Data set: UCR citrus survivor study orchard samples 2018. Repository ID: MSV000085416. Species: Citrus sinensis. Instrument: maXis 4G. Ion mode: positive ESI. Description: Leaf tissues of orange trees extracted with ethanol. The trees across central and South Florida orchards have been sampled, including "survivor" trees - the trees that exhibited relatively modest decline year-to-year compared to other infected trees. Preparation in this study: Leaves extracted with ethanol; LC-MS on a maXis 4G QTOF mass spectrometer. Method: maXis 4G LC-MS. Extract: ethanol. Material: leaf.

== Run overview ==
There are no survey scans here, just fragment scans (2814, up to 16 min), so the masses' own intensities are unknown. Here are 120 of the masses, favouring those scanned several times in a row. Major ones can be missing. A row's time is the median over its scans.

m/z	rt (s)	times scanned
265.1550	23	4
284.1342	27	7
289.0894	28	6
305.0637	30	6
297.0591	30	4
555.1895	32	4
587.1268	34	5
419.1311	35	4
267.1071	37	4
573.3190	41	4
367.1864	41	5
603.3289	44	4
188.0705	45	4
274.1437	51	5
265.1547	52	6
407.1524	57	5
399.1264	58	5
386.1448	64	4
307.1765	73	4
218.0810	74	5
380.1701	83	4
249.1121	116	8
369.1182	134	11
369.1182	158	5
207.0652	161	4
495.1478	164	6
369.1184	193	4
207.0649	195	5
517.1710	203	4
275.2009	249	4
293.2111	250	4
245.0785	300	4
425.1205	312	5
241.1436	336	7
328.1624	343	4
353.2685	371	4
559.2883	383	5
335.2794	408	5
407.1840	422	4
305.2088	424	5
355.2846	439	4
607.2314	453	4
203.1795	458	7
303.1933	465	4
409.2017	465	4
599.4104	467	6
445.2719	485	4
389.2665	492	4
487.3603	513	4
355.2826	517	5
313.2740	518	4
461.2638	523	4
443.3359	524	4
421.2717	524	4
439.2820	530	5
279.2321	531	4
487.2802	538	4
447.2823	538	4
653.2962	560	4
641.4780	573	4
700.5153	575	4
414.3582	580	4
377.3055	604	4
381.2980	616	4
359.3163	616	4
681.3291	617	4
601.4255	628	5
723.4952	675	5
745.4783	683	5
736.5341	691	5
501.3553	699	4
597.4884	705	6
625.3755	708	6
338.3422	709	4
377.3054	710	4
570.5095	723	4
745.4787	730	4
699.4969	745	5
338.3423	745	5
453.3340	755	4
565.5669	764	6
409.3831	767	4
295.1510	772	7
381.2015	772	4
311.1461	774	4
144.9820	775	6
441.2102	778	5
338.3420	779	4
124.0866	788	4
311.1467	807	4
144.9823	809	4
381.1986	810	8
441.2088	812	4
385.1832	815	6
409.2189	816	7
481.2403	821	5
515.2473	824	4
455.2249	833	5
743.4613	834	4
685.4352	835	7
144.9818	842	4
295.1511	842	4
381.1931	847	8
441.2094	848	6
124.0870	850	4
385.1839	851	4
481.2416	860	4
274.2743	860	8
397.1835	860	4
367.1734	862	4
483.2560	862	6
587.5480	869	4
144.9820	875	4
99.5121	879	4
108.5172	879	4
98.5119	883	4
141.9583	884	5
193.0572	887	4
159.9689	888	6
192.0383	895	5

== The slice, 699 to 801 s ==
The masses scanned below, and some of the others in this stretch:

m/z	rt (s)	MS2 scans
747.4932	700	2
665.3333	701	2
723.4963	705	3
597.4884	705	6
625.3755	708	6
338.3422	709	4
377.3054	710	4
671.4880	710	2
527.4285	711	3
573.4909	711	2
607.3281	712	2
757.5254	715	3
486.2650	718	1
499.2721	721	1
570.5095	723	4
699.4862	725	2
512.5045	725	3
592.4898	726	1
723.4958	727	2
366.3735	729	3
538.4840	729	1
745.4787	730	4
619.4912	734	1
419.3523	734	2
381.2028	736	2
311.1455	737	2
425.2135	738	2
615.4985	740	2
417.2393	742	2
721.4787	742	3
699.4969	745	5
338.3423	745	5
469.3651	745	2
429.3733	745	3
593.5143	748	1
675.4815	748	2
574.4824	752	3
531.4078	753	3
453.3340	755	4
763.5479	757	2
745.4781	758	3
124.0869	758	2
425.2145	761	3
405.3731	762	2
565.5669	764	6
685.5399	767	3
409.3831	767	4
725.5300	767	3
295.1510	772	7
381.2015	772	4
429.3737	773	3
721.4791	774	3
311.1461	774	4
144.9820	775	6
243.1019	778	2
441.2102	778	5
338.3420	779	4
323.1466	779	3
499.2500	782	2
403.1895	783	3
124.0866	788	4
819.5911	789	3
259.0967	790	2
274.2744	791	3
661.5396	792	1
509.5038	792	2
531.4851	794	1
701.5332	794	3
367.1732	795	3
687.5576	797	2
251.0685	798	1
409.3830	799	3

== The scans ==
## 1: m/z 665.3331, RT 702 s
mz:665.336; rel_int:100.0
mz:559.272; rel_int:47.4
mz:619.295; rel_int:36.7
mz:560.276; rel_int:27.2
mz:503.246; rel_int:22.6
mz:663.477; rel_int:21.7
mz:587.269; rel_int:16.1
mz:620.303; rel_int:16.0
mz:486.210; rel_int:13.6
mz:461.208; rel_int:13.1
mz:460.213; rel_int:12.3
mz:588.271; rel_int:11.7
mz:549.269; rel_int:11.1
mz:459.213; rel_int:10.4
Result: C37H42FN8O3+ fits the precursor's mass; [M+H]+ of C37H41FN8O3. Structure not assigned.
Peaks: 459.213: C25H27N6O3+; 503.246: C29H32FN4O3+ loss of C8H10N4; 549.269: C31H33N8O2+ loss of C6H9FO; 588.271: C34H34N7O3+ loss of C3H8FN; 619.295: C35H36FN8O2+ loss of C2H6O; 665.336: C37H42FN8O3+ precursor

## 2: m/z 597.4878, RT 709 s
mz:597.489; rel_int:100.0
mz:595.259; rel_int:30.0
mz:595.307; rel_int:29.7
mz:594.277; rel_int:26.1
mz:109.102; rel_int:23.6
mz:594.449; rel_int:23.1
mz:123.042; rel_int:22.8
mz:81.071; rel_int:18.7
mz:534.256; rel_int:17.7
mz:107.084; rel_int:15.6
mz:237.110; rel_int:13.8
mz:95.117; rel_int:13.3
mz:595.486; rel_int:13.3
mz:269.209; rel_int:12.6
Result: Ion formula probably C39H65O4+.

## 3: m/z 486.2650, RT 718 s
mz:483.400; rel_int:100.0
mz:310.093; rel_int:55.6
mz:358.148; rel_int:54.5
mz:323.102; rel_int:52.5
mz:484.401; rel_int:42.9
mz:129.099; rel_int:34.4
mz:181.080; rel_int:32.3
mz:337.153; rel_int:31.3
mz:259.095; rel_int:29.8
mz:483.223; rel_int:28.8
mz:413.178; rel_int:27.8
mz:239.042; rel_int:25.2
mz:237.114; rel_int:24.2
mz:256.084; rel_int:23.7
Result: Unknown.

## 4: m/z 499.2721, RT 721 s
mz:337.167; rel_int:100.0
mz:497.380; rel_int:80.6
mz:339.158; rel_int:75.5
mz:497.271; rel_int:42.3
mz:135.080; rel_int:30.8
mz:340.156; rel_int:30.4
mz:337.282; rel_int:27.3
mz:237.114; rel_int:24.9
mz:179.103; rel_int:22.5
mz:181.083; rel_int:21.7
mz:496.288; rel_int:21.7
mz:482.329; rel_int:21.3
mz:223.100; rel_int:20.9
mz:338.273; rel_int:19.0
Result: Fragments with one fitting formula: 135.080 C9H11O+.

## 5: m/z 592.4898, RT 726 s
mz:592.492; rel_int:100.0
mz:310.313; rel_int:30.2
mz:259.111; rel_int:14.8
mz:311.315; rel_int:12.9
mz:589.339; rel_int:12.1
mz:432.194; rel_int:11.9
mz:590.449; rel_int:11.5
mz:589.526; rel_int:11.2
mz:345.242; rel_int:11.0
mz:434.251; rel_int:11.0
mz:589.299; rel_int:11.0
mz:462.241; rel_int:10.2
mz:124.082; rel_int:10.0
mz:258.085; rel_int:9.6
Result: Composition C34H67NNaO5+; not identified further. Another ion of the same compound would help confirm this.

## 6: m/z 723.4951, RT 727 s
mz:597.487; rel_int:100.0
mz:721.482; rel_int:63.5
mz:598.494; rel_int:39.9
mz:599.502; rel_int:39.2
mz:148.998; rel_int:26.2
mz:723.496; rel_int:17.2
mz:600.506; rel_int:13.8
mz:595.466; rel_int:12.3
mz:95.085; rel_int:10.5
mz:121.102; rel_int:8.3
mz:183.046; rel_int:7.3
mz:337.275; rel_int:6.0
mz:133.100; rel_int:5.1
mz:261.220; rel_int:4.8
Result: Ion C41H72O8P+, likely [M+H]+ of C41H71O8P; structure open. Estimated probability 0.90. Class: Glycerophospholipids.
Peaks: 95.085: C7H11+; 121.102: C9H13+; 133.100: C10H13+; 261.220: C18H29O+; 598.494: C39H66O4+•; 599.502: C39H67O4+ loss of C2H5O4P; 723.496: C41H72O8P+ precursor

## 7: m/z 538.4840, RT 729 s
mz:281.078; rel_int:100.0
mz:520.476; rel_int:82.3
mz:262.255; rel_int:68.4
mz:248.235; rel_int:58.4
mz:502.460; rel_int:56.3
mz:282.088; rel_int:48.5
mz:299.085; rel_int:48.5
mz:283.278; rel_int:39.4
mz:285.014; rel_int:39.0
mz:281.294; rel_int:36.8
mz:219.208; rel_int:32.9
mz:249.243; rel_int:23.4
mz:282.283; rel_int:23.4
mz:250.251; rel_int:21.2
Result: Composition C33H64NO4+; not identified further. A better scan would help confirm this.

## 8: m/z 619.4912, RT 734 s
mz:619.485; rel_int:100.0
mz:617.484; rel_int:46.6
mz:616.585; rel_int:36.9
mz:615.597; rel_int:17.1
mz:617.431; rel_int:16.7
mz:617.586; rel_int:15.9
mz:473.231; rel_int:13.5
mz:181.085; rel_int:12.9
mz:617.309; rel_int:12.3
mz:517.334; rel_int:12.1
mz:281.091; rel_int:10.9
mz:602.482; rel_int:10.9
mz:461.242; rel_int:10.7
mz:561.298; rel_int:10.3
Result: No annotation.

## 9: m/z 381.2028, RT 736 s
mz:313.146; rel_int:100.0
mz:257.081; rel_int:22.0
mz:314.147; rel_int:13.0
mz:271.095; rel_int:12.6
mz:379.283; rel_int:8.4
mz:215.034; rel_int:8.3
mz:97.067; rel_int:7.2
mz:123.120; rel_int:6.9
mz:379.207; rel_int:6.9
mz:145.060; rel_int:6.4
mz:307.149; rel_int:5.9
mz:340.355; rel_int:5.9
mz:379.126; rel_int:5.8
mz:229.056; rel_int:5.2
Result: Ion formula probably C22H30NaO4+. A better scan would help confirm this.

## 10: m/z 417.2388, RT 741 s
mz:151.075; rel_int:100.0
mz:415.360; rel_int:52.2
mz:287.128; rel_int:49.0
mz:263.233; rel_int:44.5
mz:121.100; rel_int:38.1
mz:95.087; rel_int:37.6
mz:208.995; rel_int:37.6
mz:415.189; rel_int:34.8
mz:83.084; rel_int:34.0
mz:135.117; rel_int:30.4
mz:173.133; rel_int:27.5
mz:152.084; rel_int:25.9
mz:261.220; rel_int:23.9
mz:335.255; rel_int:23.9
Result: Fragments with one fitting formula: 135.117 C10H15+, 121.100 C9H13+.

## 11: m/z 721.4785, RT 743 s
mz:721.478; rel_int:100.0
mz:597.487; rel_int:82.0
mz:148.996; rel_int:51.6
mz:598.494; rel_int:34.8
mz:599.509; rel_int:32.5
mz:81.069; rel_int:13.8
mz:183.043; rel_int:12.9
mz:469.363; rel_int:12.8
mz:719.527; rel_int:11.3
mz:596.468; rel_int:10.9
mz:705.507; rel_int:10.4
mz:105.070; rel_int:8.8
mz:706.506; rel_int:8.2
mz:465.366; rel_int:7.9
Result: Ion C41H70O8P+, likely [M+H]+ of C41H69O8P; structure open. A better scan would help confirm this. Estimated probability 0.76.
Peaks: 105.070: C8H9+; 183.043: C12H7O2+; 469.363: C24H54O6P+; 597.487: C39H65O4+ loss of C2H5O4P; 598.494: C39H66O4+•; 721.478: C41H70O8P+ precursor
Ranked candidates for C41H69O8P [M+H]+: CCC=CCC=CCC=CCCCCCCCC(=O)OCC(COP(=O)(O)OCC)OC(=O)CCCCCCCC=CCC=CCC=CCC, p=0.12; CCC=CCC=CCC=CCC=CCCCCC(=O)OC(COC(=O)CCCCCCCC=CCC=CCCCCC)COP(=O)(O)OCC, p=0.09; CCC=CCC=CCC=CCC=CCC=CCCCCCC(=O)OC(COC(=O)CCCCCCCC=CCCCC)COP(=O)(O)OCC, p=0.08; CCC=CCC=CCC=CCC=CCCCCCCC(=O)OC(COC(=O)CCCCCCCC=CCC=CCCC)COP(=O)(O)OCC, p=0.06; CCC=CCC=CCC=CCCCCCCCCCC(=O)OC(COC(=O)CCCCCC=CCC=CCC=CCC)COP(=O)(O)OCC, p=0.05; not listed, p=0.60

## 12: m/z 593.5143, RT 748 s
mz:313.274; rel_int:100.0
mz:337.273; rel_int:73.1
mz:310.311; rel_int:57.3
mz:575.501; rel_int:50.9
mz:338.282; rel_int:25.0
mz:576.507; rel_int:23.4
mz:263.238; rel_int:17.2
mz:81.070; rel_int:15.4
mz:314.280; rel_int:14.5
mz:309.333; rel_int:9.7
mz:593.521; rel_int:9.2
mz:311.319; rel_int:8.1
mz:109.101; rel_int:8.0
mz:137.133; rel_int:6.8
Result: Ion C37H69O5+, likely [M+H]+ of C37H68O5; structure open. Estimated probability 0.95. Class: Glycerolipids.
Peaks: 81.070: C6H9+; 109.101: C8H13+; 313.274: C19H37O3+; 337.273: C21H37O3+; 575.501: C37H67O4+ loss of H2O

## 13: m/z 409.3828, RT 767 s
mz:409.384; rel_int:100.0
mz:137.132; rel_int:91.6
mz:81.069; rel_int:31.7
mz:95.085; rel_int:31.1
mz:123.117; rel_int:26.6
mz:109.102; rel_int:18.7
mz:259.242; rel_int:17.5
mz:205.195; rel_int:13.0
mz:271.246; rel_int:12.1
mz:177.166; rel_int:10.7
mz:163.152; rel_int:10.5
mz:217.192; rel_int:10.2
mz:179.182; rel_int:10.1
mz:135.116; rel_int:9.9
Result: Composition C30H49+; not identified further. Estimated probability 1.00.
Peaks: 81.069: C6H9+; 95.085: C7H11+; 123.117: C9H15+; 135.116: C10H15+; 137.132: C10H17+; 205.195: C15H25+; 259.242: C19H31+ loss of C11H18; 409.384: C30H49+ precursor

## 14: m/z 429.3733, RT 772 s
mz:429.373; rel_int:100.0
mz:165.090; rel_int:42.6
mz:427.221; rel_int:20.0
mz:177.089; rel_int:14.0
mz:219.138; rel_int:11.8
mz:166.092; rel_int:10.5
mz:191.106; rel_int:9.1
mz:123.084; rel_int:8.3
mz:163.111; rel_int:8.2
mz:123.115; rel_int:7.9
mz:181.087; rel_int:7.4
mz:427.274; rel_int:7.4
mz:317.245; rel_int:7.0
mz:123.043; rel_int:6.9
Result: Ion formula probably C29H49O2+.

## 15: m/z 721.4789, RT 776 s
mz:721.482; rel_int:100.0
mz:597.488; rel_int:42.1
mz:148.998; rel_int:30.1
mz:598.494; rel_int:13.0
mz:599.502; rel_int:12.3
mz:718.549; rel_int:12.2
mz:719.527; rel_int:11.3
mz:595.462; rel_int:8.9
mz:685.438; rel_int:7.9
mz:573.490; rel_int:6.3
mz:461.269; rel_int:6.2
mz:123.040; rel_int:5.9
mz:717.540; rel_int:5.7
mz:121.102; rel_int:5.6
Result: Ion formula probably C41H70O8P+. A better scan would help confirm this.

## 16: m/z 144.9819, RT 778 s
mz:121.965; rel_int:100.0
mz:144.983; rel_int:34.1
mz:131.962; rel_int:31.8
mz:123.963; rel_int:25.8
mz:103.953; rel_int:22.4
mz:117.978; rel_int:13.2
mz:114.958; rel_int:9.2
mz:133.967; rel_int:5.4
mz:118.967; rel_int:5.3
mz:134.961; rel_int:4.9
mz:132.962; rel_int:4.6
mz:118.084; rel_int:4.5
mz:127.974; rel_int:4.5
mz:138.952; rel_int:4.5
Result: Likely inorganic or metal-containing ion. Estimated probability 0.80.

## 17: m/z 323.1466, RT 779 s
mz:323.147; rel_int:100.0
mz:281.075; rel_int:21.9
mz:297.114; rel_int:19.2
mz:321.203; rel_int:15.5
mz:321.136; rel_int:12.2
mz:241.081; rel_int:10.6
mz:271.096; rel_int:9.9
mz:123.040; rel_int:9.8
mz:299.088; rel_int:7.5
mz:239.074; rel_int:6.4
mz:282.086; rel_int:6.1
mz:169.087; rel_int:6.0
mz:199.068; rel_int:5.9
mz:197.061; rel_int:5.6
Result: Unassigned.

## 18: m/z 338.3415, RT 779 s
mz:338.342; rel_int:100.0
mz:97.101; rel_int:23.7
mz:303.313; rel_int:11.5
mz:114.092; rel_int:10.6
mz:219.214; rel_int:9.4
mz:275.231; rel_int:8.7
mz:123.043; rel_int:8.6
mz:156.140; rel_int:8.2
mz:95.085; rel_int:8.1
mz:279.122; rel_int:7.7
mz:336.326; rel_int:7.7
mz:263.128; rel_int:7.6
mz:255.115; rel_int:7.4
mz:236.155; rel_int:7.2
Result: Ion formula probably C22H44NO+.

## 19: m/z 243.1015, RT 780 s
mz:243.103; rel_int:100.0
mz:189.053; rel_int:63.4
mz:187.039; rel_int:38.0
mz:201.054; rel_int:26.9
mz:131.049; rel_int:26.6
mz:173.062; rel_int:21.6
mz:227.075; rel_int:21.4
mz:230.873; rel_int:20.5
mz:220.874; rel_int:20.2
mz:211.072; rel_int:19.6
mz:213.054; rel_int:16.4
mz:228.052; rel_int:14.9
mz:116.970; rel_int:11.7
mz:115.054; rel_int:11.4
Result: Neutral losses: C3H6 to 201.054, C4H8 to 187.039. Fragments with one fitting formula: 115.054 C9H7+.

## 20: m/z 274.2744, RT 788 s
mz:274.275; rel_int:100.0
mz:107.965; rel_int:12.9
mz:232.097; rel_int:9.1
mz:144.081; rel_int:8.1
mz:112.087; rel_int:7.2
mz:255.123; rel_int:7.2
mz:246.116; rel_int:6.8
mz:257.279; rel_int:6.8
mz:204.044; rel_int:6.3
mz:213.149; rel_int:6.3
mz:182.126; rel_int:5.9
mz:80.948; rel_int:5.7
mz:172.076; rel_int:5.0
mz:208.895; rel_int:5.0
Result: Unassigned.

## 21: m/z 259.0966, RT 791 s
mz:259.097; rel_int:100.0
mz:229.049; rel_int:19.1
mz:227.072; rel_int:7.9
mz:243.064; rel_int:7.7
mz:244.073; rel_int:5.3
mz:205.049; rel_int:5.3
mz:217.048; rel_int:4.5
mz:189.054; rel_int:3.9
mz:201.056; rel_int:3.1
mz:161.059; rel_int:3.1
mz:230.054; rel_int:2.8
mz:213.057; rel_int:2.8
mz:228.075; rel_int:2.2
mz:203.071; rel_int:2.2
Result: Ion C15H15O4+, likely [M+H]+ of C15H14O4; structure open. Estimated probability 0.90. Class: Coumarins and derivatives.
Peaks: 161.059: C10H9O2+ loss of C5H6O2; 189.054: C11H9O3+ loss of C4H6O; 203.071: C12H11O3+ loss of C3H4O; 205.049: C11H9O4+ loss of C4H6; 229.049: C13H9O4+ loss of C2H6; 243.064: C14H11O4+ loss of CH4; 244.073: C14H12O4+•; 259.097: C15H15O4+ precursor
Ranked candidates for C15H14O4 [M+H]+: Xanthoxyletin, COc1c2c(cc3oc(=O)ccc13)OC(C)(C)C=C2, p=0.24; 5-Methoxyseselin, COc1cc2c(c3oc(=O)ccc13)C=CC(C)(C)O2, p=0.07; not listed, p=0.69

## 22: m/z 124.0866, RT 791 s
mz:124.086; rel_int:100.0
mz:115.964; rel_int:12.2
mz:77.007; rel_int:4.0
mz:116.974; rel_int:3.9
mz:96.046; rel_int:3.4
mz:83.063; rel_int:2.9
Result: Composition C6H10N3+; not identified further. A better scan would help confirm this.

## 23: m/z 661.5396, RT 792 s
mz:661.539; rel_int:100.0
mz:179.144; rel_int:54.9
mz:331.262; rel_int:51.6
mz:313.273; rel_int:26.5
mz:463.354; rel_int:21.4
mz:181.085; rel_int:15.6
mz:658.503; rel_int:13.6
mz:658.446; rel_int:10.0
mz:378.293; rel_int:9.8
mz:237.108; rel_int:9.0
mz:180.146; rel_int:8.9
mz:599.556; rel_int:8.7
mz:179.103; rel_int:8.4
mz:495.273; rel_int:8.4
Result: Ion formula probably C41H73O6+. A better scan would help confirm this.

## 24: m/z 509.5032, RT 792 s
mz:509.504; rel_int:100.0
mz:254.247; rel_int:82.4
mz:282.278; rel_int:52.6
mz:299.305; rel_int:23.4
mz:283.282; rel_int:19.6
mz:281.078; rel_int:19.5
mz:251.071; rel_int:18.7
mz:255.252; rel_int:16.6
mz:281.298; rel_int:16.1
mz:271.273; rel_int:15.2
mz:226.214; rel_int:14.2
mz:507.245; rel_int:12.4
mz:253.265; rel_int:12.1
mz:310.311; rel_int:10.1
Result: Ion C32H65N2O2+, likely [M+H]+ of C32H64N2O2; structure open. A better scan would help confirm this. Estimated probability 0.88.
Peaks: 254.247: C16H32NO+; 271.273: C16H35N2O+; 282.278: C18H36NO+; 299.305: C18H39N2O+; 310.311: C20H40NO+ loss of C12H25NO; 509.504: C32H65N2O2+ precursor

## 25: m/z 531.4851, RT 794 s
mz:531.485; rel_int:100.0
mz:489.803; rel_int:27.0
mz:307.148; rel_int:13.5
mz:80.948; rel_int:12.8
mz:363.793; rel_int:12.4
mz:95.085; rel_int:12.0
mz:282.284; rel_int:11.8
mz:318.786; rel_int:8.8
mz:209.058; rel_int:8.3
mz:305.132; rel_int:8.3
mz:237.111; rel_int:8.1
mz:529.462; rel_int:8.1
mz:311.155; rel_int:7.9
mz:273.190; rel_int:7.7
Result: Comes out with scan 24, and together they fit one molecule, C32H64N2O2, as [M+H]+ there and [M+Na]+ here. So this ion is probably C32H64N2NaO2+.

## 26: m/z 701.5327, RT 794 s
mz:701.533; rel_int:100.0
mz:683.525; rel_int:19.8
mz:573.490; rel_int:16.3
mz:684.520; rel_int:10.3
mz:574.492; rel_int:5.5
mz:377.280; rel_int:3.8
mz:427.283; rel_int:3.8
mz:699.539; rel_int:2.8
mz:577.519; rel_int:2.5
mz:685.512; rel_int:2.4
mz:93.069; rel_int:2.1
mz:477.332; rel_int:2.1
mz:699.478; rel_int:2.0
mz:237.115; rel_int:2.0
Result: Ion formula probably C41H74NaO7+.

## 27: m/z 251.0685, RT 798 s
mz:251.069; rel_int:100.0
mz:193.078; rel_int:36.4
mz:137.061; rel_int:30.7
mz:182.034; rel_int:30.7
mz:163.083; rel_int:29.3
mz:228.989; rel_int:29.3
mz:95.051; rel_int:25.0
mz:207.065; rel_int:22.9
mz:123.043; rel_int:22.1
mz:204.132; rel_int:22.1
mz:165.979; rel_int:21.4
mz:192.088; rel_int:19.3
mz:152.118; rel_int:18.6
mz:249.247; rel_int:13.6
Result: Ion formula probably C14H12NaO3+. Another ion of the same compound would help confirm this.

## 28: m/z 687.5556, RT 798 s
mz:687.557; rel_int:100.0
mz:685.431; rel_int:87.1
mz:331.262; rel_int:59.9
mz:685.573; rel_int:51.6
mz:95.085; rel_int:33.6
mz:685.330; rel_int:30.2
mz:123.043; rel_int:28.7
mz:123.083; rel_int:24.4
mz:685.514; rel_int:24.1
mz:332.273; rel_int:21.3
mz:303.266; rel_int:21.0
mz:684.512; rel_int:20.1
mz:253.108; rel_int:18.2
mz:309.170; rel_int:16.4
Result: Ion formula probably C43H75O6+.

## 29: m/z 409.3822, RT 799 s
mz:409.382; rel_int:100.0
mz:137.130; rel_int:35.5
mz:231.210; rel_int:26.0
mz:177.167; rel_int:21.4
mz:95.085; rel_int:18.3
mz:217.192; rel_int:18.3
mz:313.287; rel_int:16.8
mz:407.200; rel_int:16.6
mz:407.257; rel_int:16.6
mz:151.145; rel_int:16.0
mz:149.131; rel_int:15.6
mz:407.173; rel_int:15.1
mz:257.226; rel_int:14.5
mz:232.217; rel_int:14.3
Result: Ion formula probably C30H49+.

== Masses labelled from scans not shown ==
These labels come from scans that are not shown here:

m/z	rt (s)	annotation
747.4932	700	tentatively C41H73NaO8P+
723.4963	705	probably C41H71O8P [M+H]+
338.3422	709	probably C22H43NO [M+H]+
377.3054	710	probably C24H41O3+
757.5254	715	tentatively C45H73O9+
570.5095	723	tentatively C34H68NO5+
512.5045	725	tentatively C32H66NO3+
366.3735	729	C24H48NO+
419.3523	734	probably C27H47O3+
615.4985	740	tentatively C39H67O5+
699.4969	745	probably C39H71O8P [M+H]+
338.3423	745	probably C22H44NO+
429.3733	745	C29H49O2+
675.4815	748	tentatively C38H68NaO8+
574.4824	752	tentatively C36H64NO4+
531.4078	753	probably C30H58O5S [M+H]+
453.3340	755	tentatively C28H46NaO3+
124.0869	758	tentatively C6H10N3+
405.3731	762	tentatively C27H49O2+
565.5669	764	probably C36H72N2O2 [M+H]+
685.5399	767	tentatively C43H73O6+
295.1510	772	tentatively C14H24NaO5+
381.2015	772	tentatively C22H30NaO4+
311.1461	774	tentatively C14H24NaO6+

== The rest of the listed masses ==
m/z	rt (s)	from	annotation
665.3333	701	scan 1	probably C37H41FN8O3 [M+H]+
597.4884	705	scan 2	tentatively C39H65O4+
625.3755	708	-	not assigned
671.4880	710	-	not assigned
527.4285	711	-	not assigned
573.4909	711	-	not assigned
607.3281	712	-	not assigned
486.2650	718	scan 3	not assigned
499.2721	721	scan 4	not assigned
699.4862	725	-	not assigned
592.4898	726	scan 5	probably C34H67NNaO5+
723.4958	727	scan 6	probably C41H71O8P [M+H]+
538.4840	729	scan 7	probably C33H64NO4+
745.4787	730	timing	probably [M+Na]+ of the molecule that gives 723.4958 (C41H71O8P)
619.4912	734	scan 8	not assigned
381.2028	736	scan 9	tentatively C22H30NaO4+
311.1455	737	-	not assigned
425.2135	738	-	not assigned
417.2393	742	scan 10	not assigned
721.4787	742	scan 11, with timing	probably C41H69O8P [M+H]+, though it may just be [M+Na]+ of the molecule that gives 699.4969 (C39H71O8P)
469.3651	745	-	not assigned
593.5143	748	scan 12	probably C37H68O5 [M+H]+
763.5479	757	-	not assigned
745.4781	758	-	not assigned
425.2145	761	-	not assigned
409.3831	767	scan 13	C30H49+
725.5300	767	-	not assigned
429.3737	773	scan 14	tentatively C29H49O2+
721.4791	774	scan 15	tentatively C41H70O8P+
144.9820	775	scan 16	probably an inorganic or metal-containing ion
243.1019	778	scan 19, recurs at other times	not assigned (perhaps background, or a peak's tail)
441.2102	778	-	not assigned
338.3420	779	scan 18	tentatively C22H44NO+
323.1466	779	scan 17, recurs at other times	not assigned (perhaps background, or a peak's tail)
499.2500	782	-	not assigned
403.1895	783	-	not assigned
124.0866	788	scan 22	probably C6H10N3+
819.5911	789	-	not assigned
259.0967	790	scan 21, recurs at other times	probably C15H14O4 [M+H]+ (perhaps background, or a peak's tail)
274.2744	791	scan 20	not assigned
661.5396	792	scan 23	tentatively C41H73O6+
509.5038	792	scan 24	probably C32H64N2O2 [M+H]+
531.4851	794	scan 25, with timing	probably [M+Na]+ of the molecule that gives 509.5038 (C32H64N2O2)
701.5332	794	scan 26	tentatively C41H74NaO7+
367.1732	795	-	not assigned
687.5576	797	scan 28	tentatively C43H75O6+
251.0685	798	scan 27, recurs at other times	tentatively C14H12NaO3+ (perhaps background, or a peak's tail)
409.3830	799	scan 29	tentatively C30H49+

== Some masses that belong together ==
- At 727 s, 2 masses probably come from one molecule, C41H71O8P: 723.4958 [M+H]+ and 745.4787 [M+Na]+.
- At 792 s, 2 masses probably come from one molecule, C32H64N2O2: 509.5038 [M+H]+ and 531.4851 [M+Na]+.